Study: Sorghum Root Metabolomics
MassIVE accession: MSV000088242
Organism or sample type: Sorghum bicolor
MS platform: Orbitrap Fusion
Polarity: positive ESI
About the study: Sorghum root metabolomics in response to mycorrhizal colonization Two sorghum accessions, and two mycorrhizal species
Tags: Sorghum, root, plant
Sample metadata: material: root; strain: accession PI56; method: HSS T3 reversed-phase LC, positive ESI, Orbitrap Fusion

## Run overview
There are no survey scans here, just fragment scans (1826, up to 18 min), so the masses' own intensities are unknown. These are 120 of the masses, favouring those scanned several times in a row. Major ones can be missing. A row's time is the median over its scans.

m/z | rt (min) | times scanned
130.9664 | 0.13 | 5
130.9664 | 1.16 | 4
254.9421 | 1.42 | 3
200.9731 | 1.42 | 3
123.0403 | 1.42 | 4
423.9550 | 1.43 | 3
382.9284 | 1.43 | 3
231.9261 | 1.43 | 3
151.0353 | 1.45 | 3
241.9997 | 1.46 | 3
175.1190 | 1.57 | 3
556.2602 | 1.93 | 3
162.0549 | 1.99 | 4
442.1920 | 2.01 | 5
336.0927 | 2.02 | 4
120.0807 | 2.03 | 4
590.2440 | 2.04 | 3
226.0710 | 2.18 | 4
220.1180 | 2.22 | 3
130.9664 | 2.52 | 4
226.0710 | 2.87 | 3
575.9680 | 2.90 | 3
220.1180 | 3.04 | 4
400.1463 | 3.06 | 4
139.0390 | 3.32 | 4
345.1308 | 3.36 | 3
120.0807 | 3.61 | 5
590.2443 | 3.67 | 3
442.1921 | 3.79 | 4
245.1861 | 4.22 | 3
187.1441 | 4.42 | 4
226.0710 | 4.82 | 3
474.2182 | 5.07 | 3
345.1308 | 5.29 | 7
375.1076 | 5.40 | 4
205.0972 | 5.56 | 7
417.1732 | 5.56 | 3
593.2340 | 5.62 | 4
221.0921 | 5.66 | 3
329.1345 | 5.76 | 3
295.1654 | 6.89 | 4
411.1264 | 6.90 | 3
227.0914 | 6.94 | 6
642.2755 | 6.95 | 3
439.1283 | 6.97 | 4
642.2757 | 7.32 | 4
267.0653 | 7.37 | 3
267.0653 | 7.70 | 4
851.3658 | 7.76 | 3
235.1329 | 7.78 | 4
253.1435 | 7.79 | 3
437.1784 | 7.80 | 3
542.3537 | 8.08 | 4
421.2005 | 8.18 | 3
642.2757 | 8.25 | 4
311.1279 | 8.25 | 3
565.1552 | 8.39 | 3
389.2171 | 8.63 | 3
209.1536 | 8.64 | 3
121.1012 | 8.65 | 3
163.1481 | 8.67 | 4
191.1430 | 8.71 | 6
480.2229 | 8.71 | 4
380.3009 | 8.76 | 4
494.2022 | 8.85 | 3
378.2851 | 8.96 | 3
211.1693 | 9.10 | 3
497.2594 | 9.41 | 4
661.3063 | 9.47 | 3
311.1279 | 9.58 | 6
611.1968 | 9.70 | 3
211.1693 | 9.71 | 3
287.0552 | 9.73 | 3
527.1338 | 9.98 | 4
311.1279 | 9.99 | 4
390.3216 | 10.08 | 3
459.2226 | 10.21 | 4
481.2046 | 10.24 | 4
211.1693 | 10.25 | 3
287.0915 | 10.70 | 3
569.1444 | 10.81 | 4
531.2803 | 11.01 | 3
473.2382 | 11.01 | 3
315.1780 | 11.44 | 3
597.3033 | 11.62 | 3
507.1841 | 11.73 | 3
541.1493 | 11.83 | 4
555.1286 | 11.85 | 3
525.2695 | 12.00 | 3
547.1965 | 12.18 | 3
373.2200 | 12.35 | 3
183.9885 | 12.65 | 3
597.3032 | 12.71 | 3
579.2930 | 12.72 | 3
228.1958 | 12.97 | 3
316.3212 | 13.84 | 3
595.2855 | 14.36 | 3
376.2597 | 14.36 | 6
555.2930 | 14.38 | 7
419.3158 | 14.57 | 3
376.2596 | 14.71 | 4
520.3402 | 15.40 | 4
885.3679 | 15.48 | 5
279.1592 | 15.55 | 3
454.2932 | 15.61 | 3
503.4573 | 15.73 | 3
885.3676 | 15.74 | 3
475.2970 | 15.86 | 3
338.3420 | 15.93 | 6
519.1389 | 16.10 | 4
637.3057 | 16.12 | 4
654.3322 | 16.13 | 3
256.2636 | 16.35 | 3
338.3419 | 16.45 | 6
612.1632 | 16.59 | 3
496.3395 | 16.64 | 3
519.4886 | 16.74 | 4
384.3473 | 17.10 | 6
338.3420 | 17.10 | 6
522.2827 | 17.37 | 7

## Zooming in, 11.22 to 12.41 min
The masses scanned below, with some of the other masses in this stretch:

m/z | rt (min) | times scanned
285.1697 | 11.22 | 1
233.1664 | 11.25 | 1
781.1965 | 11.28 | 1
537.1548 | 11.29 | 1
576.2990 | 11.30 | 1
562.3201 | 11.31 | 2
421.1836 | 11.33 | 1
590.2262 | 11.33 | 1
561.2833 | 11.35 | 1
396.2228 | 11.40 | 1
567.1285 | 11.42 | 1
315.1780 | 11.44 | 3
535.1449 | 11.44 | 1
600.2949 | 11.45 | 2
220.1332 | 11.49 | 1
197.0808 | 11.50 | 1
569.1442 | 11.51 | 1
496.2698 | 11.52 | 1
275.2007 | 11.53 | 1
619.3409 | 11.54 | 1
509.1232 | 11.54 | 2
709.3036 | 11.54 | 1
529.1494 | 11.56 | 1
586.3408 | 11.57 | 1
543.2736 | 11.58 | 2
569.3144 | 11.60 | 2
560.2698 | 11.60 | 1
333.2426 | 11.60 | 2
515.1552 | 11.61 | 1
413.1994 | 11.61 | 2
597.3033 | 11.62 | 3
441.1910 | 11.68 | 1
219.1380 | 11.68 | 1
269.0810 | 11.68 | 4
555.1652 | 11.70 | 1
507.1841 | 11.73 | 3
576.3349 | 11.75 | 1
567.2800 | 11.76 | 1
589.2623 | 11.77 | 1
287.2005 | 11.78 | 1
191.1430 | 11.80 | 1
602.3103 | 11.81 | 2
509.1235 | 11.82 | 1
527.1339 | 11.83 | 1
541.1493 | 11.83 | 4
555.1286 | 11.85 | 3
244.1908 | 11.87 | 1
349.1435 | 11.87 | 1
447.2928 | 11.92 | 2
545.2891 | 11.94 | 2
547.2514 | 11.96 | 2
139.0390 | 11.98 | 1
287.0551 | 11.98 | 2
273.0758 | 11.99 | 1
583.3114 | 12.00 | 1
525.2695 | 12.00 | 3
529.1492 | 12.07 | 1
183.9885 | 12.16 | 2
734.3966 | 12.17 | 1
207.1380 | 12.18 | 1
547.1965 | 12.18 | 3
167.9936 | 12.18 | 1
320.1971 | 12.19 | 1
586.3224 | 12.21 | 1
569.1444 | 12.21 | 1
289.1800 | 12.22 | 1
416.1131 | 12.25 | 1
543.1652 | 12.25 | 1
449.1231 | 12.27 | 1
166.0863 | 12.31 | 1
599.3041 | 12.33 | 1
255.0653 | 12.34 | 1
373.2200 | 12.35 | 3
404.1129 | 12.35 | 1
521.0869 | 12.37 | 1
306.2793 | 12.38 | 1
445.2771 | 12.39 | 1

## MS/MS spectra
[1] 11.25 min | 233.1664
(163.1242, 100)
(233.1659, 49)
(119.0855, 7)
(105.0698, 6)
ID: Tentative composition C12H26O2P+. A better scan would help confirm this. Confidence 0.88.

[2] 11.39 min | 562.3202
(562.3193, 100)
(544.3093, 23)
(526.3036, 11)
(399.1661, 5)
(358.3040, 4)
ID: Tentative composition C31H48NO6S+.

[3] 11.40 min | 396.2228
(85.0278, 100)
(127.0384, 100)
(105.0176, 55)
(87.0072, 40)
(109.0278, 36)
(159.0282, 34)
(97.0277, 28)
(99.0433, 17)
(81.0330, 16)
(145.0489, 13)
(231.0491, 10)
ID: Likely formula C17H30O9 ([M+NH4]+, ion C17H34NO9+). Confidence 1.00.
Annotated peaks: 159.0282: C6H7O5+; 145.0489: C6H9O4+; 127.0384: C6H7O3+; 109.0278: C6H5O2+; 105.0176: C3H5O4+; 99.0433: C5H7O2+; 97.0277: C5H5O2+; 87.0072: C3H3O3+; 85.0278: C4H5O2+; 81.0330: C5H5O+
Ranked candidates for C17H30O9 [M+NH4]+: CCCCCCCCOC1OC(COC(=O)CC(=O)O)C(O)C(O)C1O (in silico), p=17%; not listed, p=83%

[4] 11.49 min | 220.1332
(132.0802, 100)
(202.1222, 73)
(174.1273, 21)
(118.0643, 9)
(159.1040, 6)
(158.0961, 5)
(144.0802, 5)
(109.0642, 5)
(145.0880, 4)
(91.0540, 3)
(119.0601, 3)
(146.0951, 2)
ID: Likely formula C13H17NO2 ([M+H]+, ion C13H18NO2+). Confidence 0.99.
Annotated peaks: 202.1222: C13H16NO+ (H2O lost); 174.1273: C12H16N+ (CH2O2 lost); 158.0961: C11H12N+ (C2H6O2 lost); 144.0802: C10H10N+ (C3H8O2 lost); 132.0802: C9H10N+ (C4H8O2 lost); 118.0643: C8H8N+; 109.0642: C7H9O+

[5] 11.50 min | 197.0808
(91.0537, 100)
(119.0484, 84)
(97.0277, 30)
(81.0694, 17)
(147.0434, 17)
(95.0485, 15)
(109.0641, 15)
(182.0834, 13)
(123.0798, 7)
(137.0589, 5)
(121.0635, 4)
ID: Likely formula C10H12O4 ([M+H]+, ion C10H13O4+). Confidence 0.77.
Annotated peaks: 147.0434: C9H7O2+; 137.0589: C8H9O2+ (C2H4O2 lost); 123.0798: C8H11O+ (C2H2O3 lost); 121.0635: C8H9O+ (C2H4O3 lost); 119.0484: C8H7O+ (C2H6O3 lost); 109.0641: C7H9O+ (C3H4O3 lost); 97.0277: C5H5O2+; 95.0485: C6H7O+; 91.0537: C7H7+; 81.0694: C6H9+

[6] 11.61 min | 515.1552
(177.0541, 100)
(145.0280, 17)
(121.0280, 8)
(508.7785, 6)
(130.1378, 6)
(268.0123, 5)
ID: The ion is C26H27O11+. Confidence 0.99.
Annotated peaks: 177.0541: C10H9O3+; 145.0280: C9H5O2+; 121.0280: C7H5O2+

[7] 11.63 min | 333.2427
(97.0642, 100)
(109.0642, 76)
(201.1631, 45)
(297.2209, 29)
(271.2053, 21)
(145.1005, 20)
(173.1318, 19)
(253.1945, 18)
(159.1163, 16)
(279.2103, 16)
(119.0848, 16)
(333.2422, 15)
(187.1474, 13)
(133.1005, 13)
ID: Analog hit: Testosterone | CC12CCC(=O)C=C1CCC1C2CCC2(C)C(O)CCC12 | [M+H]+ | delta +44.0262 | +C2H4O. (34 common, 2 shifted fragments) Formula C21H32O3, [M+H]+. The link is tentative.
Annotated peaks: 333.2422: precursor; 297.2209: C21H29O+ (2 H2O lost); 271.2053: C19H27O+ (C2H6O2 lost); 253.1945: C19H25+; 201.1631: C15H21+; 187.1474: C14H19+; 173.1318: C13H17+; 159.1163: C12H15+; 145.1005: C11H13+; 133.1005: C10H13+; 119.0848: C9H11+; 109.0642: C7H9O+; 97.0642: C6H9O+

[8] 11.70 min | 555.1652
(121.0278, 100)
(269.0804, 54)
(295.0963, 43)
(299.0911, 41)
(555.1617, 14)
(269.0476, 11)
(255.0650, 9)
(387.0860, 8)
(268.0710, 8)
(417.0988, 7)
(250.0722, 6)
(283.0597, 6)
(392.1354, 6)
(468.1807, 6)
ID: Formula C23H28FN4O9P ([M+H]+), rings plus double bonds: 12. No structure assigned.
Annotated peaks: 555.1617: precursor; 417.0988: C20H19FN2O5P+

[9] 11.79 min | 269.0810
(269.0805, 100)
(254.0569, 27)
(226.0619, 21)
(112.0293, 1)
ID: Likely formula C16H12O4 ([M+H]+, ion C16H13O4+). Confidence 0.83.
Annotated peaks: 269.0805: precursor; 254.0569: C15H10O4+•; 226.0619: C14H10O3+•
Ranked candidates for C16H12O4 [M+H]+: Tectochrysin, COc1cc(O)c2c(=O)cc(-c3ccccc3)oc2c1, p=27%; not listed, p=73%

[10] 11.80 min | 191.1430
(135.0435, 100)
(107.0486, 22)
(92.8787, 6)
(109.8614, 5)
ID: The ion is C13H19O+. A better scan would help confirm this. Some main peaks are unassigned, so the spectrum may be mixed.

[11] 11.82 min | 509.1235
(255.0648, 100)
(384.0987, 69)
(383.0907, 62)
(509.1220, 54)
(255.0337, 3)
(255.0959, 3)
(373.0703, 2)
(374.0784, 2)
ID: Tentative composition C30H21O8+. This ion alone may not settle the call. Confidence 0.73.
Annotated peaks: 509.1220: precursor; 384.0987: C24H16O5+•; 383.0907: C24H15O5+; 255.0648: C15H11O4+

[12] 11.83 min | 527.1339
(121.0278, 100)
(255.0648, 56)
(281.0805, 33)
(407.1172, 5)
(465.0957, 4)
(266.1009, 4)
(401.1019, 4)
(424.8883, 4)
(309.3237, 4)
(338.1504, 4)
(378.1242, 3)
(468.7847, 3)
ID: Tentative composition C30H23O9+. Confidence 0.74.
Annotated peaks: 465.0957: C28H17O7+ (C2H6O2 lost); 281.0805: C17H13O4+; 255.0648: C15H11O4+; 121.0278: C7H5O2+

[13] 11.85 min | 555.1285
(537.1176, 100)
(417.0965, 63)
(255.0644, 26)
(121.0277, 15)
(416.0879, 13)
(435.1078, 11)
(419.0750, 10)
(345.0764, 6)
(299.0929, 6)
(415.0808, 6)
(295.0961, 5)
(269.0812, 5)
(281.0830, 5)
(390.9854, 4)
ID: Tentative composition C31H23O10+. A better scan would help confirm this.

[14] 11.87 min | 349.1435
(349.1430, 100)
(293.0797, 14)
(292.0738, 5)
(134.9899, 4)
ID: Tentative composition C22H21O4+. Confidence 0.80.
Annotated peaks: 349.1430: precursor; 293.0797: C18H13O4+ (C4H8 lost)
Ranked candidates for C22H20O4 [M+H]+: COc1cccc2cc(-c3cc(=O)oc4ccc(C(C)(C)C)cc34)oc12, p=7%; CC(C)=CCc1c(O)ccc2c1OC1c3cc4ccoc4cc3OCC21, p=4%; not listed, p=89%

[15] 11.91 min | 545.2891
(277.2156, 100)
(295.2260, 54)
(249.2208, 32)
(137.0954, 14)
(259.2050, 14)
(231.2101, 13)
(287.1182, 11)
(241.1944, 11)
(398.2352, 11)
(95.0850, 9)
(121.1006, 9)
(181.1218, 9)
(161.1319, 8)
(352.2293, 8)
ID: Tentative composition C26H45N2O8S+. Confidence 0.56.
Annotated peaks: 398.2352: C21H36NO4S+; 352.2293: C20H34NO2S+; 295.2260: C18H31O3+; 287.1182: C13H21NO4S+•; 277.2156: C18H29O2+; 259.2050: C18H27O+; 249.2208: C17H29O+; 241.1944: C18H25+; 231.2101: C17H27+; 181.1218: C11H17O2+; 161.1319: C12H17+; 137.0954: C9H13O+; 121.1006: C9H13+; 95.0850: C7H11+

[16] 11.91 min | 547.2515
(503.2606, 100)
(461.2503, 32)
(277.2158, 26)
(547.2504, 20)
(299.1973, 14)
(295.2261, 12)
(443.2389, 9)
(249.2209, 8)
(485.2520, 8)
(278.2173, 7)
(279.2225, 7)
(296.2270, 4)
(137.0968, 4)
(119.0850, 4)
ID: Likely formula C27H40O10 ([M+Na]+, ion C27H40NaO10+). Confidence 0.93.
Annotated peaks: 547.2504: precursor; 503.2606: C26H40NaO8+ (CO2 lost); 443.2389: C24H36NaO6+; 299.1973: C18H28NaO2+; 295.2261: C18H31O3+; 277.2158: C18H29O2+; 249.2209: C17H29O+

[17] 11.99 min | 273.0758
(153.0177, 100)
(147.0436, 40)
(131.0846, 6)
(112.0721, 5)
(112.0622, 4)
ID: Tentatively naringenin, O=C1CC(c2ccc(O)cc2)Oc2cc(O)cc(O)c21 or a related isomer (C15H12O5, [M+H]+). Confidence 0.52.
Annotated peaks: 153.0177: C7H5O4+; 147.0436: C9H7O2+

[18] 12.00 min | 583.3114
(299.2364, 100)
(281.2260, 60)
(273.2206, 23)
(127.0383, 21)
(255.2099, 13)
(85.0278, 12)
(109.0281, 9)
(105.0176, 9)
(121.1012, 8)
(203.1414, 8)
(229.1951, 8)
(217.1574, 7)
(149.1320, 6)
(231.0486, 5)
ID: Likely formula C30H46O11 ([M+H]+, ion C30H47O11+). Confidence 0.95. Class: Steroids and steroid derivatives.
Annotated peaks: 299.2364: C21H31O+; 281.2260: C21H29+; 273.2206: C19H29O+; 255.2099: C19H27+; 231.0486: C9H11O7+; 217.1574: C15H21O+; 203.1414: C14H19O+; 149.1320: C11H17+; 127.0383: C6H7O3+; 121.1012: C9H13+; 109.0281: C6H5O2+; 105.0176: C3H5O4+; 85.0278: C4H5O2+

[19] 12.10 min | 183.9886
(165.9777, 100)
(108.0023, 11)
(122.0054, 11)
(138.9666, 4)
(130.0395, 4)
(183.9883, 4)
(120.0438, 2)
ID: Tentatively 2-hydroxysulfanyl-1,3-benzothiazole, OSc1nc2ccccc2s1 (C7H5NOS2, [M+H]+). Confidence 0.58.
Annotated peaks: 183.9883: precursor; 165.9777: C7H4NS2+ (H2O lost); 122.0054: C6H4NS+ (CH2OS lost); 108.0023: C6H4S+•
Ranked candidates for C7H5NOS2 [M+H]+: 2-hydroxysulfanyl-1,3-benzothiazole, OSc1nc2ccccc2s1, p=58%; not listed, p=42%

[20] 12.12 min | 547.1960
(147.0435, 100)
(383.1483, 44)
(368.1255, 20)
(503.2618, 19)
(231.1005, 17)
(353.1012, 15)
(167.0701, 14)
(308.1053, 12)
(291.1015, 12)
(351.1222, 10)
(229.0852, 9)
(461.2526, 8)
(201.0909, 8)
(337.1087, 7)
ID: Tentative composition C31H31O9+. Confidence 0.74.
Annotated peaks: 383.1483: C22H23O6+; 353.1012: C20H17O6+; 231.1005: C14H15O3+; 229.0852: C14H13O3+; 201.0909: C13H13O2+; 167.0701: C9H11O3+; 147.0435: C9H7O2+

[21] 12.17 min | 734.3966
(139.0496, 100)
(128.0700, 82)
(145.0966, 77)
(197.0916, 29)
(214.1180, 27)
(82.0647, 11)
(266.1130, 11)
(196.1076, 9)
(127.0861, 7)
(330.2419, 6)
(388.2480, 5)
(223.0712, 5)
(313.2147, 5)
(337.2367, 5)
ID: Fragments with one fitting formula: 145.0966 C6H13N2O2+, 139.0496 C6H7N2O2+, 128.0700 C6H10NO2+, 127.0861 C6H11N2O+, 82.0647 C5H8N+.

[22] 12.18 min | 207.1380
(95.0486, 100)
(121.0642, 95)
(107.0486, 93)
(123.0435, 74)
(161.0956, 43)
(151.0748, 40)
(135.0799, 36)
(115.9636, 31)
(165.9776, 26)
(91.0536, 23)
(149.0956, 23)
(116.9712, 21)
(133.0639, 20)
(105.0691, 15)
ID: The ion is C13H19O2+. Confidence 0.99.
Annotated peaks: 161.0956: C11H13O+ (C2H6O lost); 151.0748: C9H11O2+ (C4H8 lost); 149.0956: C10H13O+ (C3H6O lost); 135.0799: C9H11O+ (C4H8O lost); 133.0639: C9H9O+ (C4H10O lost); 123.0435: C7H7O2+ (C6H12 lost); 121.0642: C8H9O+ (C5H10O lost); 107.0486: C7H7O+; 105.0691: C8H9+; 95.0486: C6H7O+; 91.0536: C7H7+

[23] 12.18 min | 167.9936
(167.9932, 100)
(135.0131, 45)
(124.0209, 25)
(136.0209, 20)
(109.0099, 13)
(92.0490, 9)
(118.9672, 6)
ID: [M+H]+ of 2-Mercaptobenzothiazole (C7H5NS2); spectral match. Sc1nc2ccccc2s1. (Organoheterocyclic compounds > Benzothiazoles).
Annotated peaks: 167.9932: precursor; 136.0209: C7H6NS+ (S lost); 135.0131: C7H5NS+•; 124.0209: C6H6NS+ (CS lost); 109.0099: C6H5S+ (CHNS lost); 92.0490: C6H6N+ (CS2 lost)

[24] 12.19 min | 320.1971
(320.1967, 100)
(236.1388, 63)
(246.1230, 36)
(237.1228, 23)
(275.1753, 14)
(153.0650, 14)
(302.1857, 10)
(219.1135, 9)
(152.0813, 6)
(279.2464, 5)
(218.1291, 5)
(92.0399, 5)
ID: Likely formula C17H25N3O3 ([M+H]+, ion C17H26N3O3+). Confidence 0.87.
Annotated peaks: 320.1967: precursor; 302.1857: C17H24N3O2+ (H2O lost); 246.1230: C13H16N3O2+ (C4H10O lost); 237.1228: C12H17N2O3+ (C5H9N lost); 236.1388: C12H18N3O2+ (C5H8O lost); 153.0650: C7H9N2O2+; 152.0813: C7H10N3O+

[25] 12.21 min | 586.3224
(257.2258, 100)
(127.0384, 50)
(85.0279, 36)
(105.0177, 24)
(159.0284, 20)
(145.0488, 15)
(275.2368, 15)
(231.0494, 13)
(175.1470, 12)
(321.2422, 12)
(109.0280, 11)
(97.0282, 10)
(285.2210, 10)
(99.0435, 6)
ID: Likely formula C29H44O11 ([M+NH4]+, ion C29H48NO11+). Confidence 0.97.
Annotated peaks: 285.2210: C20H29O+; 257.2258: C19H29+; 231.0494: C9H11O7+; 175.1470: C13H19+; 159.0284: C6H7O5+; 145.0488: C6H9O4+; 127.0384: C6H7O3+; 109.0280: C6H5O2+; 105.0177: C3H5O4+; 99.0435: C5H7O2+; 97.0282: C5H5O2+; 85.0279: C4H5O2+

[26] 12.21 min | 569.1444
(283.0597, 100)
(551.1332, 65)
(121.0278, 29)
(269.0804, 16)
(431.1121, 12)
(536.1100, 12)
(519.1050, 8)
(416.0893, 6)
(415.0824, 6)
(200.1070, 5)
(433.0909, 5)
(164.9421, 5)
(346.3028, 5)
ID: Likely formula C32H24O10 ([M+H]+, ion C32H25O10+). Confidence 0.79.
Annotated peaks: 519.1050: C31H19O8+; 433.0909: C24H17O8+; 283.0597: C16H11O5+; 269.0804: C16H13O4+; 121.0278: C7H5O2+

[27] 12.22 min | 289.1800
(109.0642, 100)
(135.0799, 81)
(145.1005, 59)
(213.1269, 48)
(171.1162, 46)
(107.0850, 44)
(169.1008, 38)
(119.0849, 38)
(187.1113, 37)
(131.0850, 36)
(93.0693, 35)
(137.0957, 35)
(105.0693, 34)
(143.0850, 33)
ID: The ion is C18H25O3+. Confidence 1.00.
Annotated peaks: 213.1269: C15H17O+ (C3H8O2 lost); 187.1113: C13H15O+; 171.1162: C13H15+; 169.1008: C13H13+; 145.1005: C11H13+; 143.0850: C11H11+; 137.0957: C9H13O+; 135.0799: C9H11O+; 131.0850: C10H11+; 119.0849: C9H11+; 109.0642: C7H9O+; 107.0850: C8H11+; 105.0693: C8H9+; 93.0693: C7H9+

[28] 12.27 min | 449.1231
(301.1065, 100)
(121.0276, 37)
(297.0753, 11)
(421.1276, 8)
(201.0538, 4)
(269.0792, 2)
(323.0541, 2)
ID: C25H21O8+ fits the precursor's mass; [M+H]+ of C25H20O8. Structure not assigned.
Annotated peaks: 421.1276: C24H21O7+ (CO lost); 301.1065: C17H17O5+; 297.0753: C17H13O5+; 121.0276: C7H5O2+

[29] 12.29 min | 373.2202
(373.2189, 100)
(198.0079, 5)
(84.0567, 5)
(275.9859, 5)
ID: Tentative composition C17H34NaO7+. A better scan would help confirm this.

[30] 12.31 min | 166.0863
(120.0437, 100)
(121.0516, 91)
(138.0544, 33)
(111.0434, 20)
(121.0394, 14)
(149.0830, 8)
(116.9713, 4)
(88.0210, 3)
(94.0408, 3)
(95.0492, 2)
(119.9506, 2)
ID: Tentatively (NE)-N-[(4-ethoxyphenyl)methylidene]hydroxylamine, CCOc1ccc(C=NO)cc1 (C9H11NO2, [M+H]+). Confidence 0.68.
Annotated peaks: 138.0544: C7H8NO2+ (C2H4 lost); 121.0516: C7H7NO+•; 120.0437: C7H6NO+ (C2H6O lost); 111.0434: C6H7O2+ (C3H5N lost)
Ranked candidates for C9H11NO2 [M+H]+: (NE)-N-[(4-ethoxyphenyl)methylidene]hydroxylamine, CCOc1ccc(C=NO)cc1, p=68%; 4-(1-oxidoazetidin-1-ium-1-yl)phenol, [O-][N+]1(c2ccc(O)cc2)CCC1, p=5%; not listed, p=27%

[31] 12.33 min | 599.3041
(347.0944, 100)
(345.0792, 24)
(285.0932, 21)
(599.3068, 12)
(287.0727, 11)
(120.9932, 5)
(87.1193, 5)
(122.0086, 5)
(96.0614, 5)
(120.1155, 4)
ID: Likely formula C28H48O12 ([M+Na]+, ion C28H48NaO12+).

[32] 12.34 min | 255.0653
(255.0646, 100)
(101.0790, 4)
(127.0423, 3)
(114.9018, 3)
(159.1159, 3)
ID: Tentative composition C15H11O4+. Possibly formed in the source.

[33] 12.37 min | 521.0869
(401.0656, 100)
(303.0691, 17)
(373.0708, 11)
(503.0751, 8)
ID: Tentative composition C30H17O9+.

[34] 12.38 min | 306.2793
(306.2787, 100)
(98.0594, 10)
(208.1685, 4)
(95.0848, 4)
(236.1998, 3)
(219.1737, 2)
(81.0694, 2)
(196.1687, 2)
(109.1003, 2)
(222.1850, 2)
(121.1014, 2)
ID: Likely formula C20H35NO ([M+H]+, ion C20H36NO+). Confidence 0.95.
Annotated peaks: 306.2787: precursor; 236.1998: C15H26NO+ (C5H10 lost); 222.1850: C14H24NO+ (C6H12 lost); 219.1737: C15H23O+ (C5H13N lost); 208.1685: C13H22NO+ (C7H14 lost); 196.1687: C12H22NO+; 121.1014: C9H13+; 109.1003: C8H13+; 98.0594: C5H8NO+; 95.0848: C7H11+; 81.0694: C6H9+

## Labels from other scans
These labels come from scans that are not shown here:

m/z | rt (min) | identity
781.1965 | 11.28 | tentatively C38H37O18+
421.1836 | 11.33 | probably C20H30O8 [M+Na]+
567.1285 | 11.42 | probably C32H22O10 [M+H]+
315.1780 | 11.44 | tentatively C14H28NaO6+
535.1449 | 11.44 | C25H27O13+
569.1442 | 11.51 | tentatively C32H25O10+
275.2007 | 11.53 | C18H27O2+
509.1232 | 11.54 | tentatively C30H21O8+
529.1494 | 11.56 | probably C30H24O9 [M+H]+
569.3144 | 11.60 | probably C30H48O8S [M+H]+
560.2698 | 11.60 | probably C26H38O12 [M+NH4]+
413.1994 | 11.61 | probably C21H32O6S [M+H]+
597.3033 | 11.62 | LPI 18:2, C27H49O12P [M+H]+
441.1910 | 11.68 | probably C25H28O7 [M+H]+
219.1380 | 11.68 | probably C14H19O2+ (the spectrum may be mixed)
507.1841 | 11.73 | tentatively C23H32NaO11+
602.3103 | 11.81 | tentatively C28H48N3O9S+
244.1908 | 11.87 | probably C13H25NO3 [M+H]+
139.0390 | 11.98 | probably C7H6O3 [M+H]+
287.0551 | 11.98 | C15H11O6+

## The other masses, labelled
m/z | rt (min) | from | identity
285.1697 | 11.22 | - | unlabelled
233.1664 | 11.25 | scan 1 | tentatively C12H26O2P+
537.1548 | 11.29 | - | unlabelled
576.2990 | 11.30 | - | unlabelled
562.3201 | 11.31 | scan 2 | tentatively C31H48NO6S+
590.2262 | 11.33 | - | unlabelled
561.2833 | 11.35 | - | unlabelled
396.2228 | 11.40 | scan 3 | probably C17H30O9 [M+NH4]+
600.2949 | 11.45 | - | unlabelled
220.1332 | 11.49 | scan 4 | probably C13H17NO2 [M+H]+
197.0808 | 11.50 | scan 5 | probably C10H12O4 [M+H]+
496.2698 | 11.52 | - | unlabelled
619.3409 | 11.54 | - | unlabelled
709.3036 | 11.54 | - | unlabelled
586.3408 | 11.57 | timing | probably [M+NH4]+ of the molecule that gives 569.3144 (C30H48O8S)
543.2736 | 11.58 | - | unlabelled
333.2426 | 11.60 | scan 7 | probably C21H32O3 [M+H]+
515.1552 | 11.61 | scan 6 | C26H27O11+
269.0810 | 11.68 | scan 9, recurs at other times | probably C16H12O4 [M+H]+ (perhaps background, or a peak's tail)
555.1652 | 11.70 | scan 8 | probably C23H28FN4O9P [M+H]+
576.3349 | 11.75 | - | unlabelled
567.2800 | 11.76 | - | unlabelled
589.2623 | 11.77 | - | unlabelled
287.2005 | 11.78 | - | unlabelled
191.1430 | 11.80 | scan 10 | probably C13H19O+ (the spectrum may be mixed)
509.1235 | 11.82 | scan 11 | tentatively C30H21O8+
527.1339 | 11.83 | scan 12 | tentatively C30H23O9+
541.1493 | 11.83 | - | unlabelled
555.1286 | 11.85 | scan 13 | tentatively C31H23O10+
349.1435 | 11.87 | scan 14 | tentatively C22H21O4+
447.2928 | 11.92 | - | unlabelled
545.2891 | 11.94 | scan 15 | tentatively C26H45N2O8S+
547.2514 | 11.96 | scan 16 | probably C27H40O10 [M+Na]+
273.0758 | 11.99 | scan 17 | tentatively naringenin or an isomer, C15H12O5 [M+H]+
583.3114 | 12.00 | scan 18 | probably C30H46O11 [M+H]+
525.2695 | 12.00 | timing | probably [M+H]+ of the molecule that gives 547.2514 (C27H40O10)
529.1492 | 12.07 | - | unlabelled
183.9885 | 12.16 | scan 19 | tentatively 2-hydroxysulfanyl-1,3-benzothiazole, C7H5NOS2 [M+H]+, usually a lab contaminant
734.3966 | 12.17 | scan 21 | unlabelled
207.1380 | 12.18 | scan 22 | C13H19O2+
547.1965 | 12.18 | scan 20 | tentatively C31H31O9+
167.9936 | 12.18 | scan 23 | putatively 2-Mercaptobenzothiazole, C7H5NS2 [M+H]+, usually a lab contaminant
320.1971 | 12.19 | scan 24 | probably C17H25N3O3 [M+H]+
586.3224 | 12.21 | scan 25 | probably C29H44O11 [M+NH4]+
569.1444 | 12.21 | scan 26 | probably C32H24O10 [M+H]+
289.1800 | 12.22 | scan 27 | C18H25O3+
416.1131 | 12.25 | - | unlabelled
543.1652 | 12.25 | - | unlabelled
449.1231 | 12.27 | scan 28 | probably C25H20O8 [M+H]+
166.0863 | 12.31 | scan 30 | tentatively (NE)-N-[(4-ethoxyphenyl)methylidene]hydroxylamine, C9H11NO2 [M+H]+
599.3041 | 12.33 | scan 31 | probably C28H48O12 [M+Na]+
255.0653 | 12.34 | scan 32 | tentatively C15H11O4+
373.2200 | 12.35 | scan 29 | tentatively C17H34NaO7+
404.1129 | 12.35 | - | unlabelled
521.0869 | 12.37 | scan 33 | tentatively C30H17O9+
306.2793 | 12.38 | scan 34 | probably C20H35NO [M+H]+
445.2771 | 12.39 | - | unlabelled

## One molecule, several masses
- At 11.60 min, 2 masses probably come from one molecule, C30H48O8S: 569.3144 [M+H]+ and 586.3408 [M+NH4]+.
- At 11.96 min, 2 masses probably come from one molecule, C27H40O10: 547.2514 [M+Na]+ and 525.2695 [M+H]+.